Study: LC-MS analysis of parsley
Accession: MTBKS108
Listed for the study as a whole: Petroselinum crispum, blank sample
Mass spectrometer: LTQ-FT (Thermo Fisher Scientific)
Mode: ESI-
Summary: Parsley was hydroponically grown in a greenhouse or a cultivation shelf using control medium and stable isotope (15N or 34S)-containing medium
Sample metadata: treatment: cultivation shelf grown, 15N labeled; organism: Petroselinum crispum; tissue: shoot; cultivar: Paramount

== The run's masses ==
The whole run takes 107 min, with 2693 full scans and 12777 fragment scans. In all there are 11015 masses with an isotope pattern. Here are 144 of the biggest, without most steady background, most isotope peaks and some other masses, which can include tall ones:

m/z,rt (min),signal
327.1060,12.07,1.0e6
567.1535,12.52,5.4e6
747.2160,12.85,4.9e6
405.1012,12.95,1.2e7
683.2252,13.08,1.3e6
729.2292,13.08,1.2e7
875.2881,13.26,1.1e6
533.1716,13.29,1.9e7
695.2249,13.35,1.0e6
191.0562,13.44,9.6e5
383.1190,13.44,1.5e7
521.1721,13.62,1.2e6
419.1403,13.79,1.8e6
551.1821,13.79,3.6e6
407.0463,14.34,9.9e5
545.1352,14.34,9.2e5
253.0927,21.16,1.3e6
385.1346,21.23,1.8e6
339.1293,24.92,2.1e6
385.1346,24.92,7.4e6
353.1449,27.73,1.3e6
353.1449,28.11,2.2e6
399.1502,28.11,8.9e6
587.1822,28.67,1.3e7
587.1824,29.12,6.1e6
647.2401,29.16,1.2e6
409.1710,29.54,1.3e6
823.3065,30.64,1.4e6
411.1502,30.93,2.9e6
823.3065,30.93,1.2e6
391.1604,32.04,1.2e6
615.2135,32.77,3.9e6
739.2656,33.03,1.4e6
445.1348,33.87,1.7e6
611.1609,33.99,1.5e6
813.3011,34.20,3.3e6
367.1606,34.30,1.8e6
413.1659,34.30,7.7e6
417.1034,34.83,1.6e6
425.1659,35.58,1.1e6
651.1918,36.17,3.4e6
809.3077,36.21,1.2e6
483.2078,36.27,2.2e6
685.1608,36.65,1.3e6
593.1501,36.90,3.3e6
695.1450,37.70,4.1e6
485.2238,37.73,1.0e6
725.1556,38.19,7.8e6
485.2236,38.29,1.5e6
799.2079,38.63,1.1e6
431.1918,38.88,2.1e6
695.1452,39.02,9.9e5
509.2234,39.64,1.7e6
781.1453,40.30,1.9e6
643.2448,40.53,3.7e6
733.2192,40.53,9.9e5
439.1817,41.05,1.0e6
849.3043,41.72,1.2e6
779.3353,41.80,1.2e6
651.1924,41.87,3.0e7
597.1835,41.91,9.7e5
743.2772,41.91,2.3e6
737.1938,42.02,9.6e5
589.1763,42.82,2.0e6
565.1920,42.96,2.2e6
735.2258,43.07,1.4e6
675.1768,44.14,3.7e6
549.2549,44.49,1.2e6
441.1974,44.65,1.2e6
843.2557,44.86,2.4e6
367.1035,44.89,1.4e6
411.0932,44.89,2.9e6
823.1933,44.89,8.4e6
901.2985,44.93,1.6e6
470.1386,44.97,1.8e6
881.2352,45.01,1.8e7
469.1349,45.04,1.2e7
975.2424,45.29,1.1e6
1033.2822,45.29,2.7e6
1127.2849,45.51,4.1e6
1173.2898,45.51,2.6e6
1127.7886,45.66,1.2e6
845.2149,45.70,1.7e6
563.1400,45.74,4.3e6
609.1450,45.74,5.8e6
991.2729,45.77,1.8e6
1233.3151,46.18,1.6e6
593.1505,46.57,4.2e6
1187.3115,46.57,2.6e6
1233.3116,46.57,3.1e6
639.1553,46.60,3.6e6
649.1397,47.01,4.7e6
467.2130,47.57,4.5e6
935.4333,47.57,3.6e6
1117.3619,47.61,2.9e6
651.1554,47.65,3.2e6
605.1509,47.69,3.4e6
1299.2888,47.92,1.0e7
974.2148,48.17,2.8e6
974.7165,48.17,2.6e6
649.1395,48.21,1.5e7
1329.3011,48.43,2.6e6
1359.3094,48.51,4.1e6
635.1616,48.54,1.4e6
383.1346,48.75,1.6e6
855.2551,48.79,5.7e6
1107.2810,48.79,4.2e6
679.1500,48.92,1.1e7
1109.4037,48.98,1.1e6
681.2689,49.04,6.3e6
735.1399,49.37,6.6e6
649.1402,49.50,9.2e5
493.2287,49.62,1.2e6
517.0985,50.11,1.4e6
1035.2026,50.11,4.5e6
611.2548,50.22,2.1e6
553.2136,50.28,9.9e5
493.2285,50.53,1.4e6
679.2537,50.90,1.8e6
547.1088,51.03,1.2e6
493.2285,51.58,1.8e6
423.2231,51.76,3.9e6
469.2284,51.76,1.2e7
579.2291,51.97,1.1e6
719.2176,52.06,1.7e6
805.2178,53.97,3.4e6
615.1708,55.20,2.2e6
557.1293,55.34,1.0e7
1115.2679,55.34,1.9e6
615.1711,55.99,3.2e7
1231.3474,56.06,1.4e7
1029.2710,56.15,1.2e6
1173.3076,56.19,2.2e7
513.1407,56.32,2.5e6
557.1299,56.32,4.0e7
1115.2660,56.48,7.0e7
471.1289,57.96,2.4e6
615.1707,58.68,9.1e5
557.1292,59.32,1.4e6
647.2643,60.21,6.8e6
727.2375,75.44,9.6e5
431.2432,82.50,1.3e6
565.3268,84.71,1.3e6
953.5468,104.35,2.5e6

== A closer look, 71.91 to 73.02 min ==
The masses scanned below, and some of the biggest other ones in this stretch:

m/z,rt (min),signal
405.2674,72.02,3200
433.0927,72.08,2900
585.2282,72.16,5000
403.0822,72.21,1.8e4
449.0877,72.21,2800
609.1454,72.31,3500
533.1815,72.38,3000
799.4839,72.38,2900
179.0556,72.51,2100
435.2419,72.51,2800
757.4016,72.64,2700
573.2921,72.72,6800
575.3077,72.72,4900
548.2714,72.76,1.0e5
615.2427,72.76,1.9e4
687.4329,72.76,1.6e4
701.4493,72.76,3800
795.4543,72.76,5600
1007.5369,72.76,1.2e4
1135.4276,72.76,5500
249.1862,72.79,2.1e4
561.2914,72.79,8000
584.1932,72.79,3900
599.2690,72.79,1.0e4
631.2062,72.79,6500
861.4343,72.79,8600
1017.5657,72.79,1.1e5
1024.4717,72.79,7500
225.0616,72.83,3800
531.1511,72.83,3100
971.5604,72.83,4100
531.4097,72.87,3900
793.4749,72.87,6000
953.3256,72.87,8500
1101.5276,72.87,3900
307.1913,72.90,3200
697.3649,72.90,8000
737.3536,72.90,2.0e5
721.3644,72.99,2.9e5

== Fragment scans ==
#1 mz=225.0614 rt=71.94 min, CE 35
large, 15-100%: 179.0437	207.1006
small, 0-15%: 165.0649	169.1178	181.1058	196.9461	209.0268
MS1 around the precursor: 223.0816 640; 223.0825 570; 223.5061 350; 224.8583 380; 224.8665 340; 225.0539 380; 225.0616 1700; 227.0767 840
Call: Ion formula C7H13O8-; adduct and structure open. A better scan would help confirm this. Some main peaks are unassigned, so the spectrum may be mixed.

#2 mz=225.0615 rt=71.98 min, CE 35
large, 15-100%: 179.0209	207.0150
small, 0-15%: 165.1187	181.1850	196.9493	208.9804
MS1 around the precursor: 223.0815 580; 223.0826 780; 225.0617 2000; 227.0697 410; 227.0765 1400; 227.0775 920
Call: Ion formula C7H13O8-; adduct and structure open. A better scan would help confirm this. Some main peaks are unassigned, so the spectrum may be mixed.

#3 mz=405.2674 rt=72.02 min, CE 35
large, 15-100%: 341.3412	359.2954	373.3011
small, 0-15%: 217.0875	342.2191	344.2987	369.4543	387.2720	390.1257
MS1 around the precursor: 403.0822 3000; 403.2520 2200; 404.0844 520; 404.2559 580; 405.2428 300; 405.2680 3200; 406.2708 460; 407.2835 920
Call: Ranked ion formulas (unconfirmed): C22H37N4OS- 0.37.

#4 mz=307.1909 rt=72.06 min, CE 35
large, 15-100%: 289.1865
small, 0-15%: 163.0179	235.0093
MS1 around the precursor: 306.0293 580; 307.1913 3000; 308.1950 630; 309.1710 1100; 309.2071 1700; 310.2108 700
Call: Ion formula probably C18H27O4-. Some main peaks are unassigned, so the spectrum may be mixed.

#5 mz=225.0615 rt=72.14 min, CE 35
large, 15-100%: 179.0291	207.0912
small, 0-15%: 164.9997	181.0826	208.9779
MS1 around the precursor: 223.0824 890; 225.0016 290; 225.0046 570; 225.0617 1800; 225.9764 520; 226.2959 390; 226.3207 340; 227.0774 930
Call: Ion formula C7H13O8-; adduct and structure open. A better scan would help confirm this. Some main peaks are unassigned, so the spectrum may be mixed.

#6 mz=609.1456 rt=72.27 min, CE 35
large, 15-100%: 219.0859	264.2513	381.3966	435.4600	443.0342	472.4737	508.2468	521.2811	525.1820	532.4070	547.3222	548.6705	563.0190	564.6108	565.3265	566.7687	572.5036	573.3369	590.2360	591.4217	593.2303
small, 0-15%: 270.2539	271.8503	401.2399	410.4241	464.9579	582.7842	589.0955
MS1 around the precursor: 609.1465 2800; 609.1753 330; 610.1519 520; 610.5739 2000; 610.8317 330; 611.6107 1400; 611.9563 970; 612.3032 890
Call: Ion formula probably C27H29O16-. Some main peaks are unassigned, so the spectrum may be mixed.

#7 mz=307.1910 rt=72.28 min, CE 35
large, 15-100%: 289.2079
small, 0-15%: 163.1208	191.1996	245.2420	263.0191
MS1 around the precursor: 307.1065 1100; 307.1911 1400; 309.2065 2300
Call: Ion formula probably C18H27O4-. Some main peaks are unassigned, so the spectrum may be mixed.

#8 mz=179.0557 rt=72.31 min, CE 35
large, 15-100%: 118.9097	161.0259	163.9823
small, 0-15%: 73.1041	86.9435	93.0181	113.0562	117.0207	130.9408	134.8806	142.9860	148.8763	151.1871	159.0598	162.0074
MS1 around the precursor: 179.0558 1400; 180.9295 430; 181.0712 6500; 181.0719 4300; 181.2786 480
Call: Ion formula C6H11O6-; adduct and structure open. A better scan would help confirm this. Some main peaks are unassigned, so the spectrum may be mixed.

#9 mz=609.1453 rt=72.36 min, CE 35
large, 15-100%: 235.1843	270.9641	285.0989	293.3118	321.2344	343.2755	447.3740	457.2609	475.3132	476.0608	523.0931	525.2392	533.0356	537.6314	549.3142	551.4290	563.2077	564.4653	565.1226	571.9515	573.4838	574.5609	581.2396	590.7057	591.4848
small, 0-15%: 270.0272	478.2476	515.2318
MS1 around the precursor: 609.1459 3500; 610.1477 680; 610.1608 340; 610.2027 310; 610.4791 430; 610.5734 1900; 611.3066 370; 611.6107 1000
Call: Ion formula probably C27H29O16-. Some main peaks are unassigned, so the spectrum may be mixed.

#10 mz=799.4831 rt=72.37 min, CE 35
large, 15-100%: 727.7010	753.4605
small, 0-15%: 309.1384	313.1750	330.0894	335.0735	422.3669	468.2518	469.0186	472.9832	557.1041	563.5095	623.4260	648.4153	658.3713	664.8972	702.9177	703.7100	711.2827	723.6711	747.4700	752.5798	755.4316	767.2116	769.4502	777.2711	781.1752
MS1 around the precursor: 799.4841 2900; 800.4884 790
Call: Ion formula probably C42H71O14-. A better scan would help confirm this. Some main peaks are unassigned, so the spectrum may be mixed.

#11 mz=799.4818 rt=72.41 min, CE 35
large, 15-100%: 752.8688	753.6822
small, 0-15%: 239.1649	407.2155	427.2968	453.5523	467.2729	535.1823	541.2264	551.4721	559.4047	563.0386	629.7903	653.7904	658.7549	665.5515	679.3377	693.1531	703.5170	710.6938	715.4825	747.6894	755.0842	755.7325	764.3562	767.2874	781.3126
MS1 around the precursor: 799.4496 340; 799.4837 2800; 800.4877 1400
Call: Ion formula probably C42H71O14-. A better scan would help confirm this. Some main peaks are unassigned, so the spectrum may be mixed.

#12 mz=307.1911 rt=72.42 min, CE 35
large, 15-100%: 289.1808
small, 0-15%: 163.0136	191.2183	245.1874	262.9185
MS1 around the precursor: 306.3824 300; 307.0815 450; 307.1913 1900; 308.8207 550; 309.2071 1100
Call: C18H27O4-; most likely C18H28O4 as [M-H]-. No structure assigned. (p = 0.78).
Fragment ions: 289.1808 C18H25O3- (loss of H2O)

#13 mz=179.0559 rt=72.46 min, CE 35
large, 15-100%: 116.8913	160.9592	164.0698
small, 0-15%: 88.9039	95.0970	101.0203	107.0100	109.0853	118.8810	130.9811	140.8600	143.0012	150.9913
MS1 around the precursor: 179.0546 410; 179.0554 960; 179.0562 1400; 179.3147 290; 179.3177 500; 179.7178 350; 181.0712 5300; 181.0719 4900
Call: Ion formula C6H11O6-; adduct and structure open. A better scan would help confirm this. Some main peaks are unassigned, so the spectrum may be mixed. The spectrum may be mixed.

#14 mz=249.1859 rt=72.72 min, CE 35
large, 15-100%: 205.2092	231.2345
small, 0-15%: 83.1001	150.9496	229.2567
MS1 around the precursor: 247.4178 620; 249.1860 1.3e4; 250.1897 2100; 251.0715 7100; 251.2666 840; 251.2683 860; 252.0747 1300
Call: Ion formula probably C16H25O2-. A better scan would help confirm this. Some main peaks are unassigned, so the spectrum may be mixed.

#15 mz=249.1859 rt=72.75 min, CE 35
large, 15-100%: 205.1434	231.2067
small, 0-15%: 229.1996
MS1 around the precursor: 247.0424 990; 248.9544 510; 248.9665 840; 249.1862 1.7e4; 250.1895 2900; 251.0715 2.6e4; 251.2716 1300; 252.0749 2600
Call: Ion formula probably C16H25O2-. Some main peaks are unassigned, so the spectrum may be mixed.

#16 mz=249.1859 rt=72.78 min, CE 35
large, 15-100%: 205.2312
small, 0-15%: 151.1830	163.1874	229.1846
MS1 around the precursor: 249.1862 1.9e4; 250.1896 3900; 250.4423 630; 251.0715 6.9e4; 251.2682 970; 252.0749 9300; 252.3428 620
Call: Ion formula probably C16H25O2-. A better scan would help confirm this. Some main peaks are unassigned, so the spectrum may be mixed.

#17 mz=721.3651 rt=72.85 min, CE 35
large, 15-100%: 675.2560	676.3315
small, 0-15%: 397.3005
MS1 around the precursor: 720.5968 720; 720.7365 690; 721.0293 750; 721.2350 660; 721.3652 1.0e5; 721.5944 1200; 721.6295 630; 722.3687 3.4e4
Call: Ion formula probably C34H57O16-. A better scan would help confirm this. Some main peaks are unassigned, so the spectrum may be mixed.

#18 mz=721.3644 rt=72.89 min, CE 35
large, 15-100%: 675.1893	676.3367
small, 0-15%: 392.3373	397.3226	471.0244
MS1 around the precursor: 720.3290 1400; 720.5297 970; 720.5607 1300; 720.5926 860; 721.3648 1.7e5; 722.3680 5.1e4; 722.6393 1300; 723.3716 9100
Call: Ion formula probably C34H57O16-. A better scan would help confirm this. Some main peaks are unassigned, so the spectrum may be mixed.

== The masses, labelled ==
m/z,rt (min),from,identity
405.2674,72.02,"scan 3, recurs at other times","unlabelled (perhaps background, or a peak's tail)"
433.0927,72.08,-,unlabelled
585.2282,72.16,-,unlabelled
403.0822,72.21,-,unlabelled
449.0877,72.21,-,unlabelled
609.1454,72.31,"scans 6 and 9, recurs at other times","tentatively C27H29O16- (the spectrum may be mixed) (perhaps background, or a peak's tail)"
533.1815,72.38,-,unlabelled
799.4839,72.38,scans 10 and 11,tentatively C42H71O14- (the spectrum may be mixed)
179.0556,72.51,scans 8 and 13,probably C6H11O6- (the spectrum may be mixed)
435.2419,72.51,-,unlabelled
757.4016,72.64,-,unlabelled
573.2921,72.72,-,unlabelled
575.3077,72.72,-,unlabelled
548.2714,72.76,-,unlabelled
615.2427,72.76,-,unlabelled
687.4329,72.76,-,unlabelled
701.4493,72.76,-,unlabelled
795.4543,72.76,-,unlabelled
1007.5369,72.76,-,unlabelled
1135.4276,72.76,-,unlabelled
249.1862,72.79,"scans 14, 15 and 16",tentatively C16H25O2- (the spectrum may be mixed)
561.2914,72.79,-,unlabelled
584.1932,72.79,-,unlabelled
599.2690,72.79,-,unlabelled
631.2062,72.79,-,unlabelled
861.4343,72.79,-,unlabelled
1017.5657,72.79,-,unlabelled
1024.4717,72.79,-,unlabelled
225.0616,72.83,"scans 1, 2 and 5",probably C7H13O8- (the spectrum may be mixed)
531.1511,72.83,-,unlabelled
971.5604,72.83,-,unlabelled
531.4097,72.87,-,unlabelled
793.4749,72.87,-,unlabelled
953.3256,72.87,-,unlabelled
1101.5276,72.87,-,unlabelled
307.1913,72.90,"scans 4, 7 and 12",probably C18H28O4 [M-H]-
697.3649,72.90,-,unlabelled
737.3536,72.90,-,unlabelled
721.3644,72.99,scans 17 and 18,tentatively C34H57O16- (the spectrum may be mixed)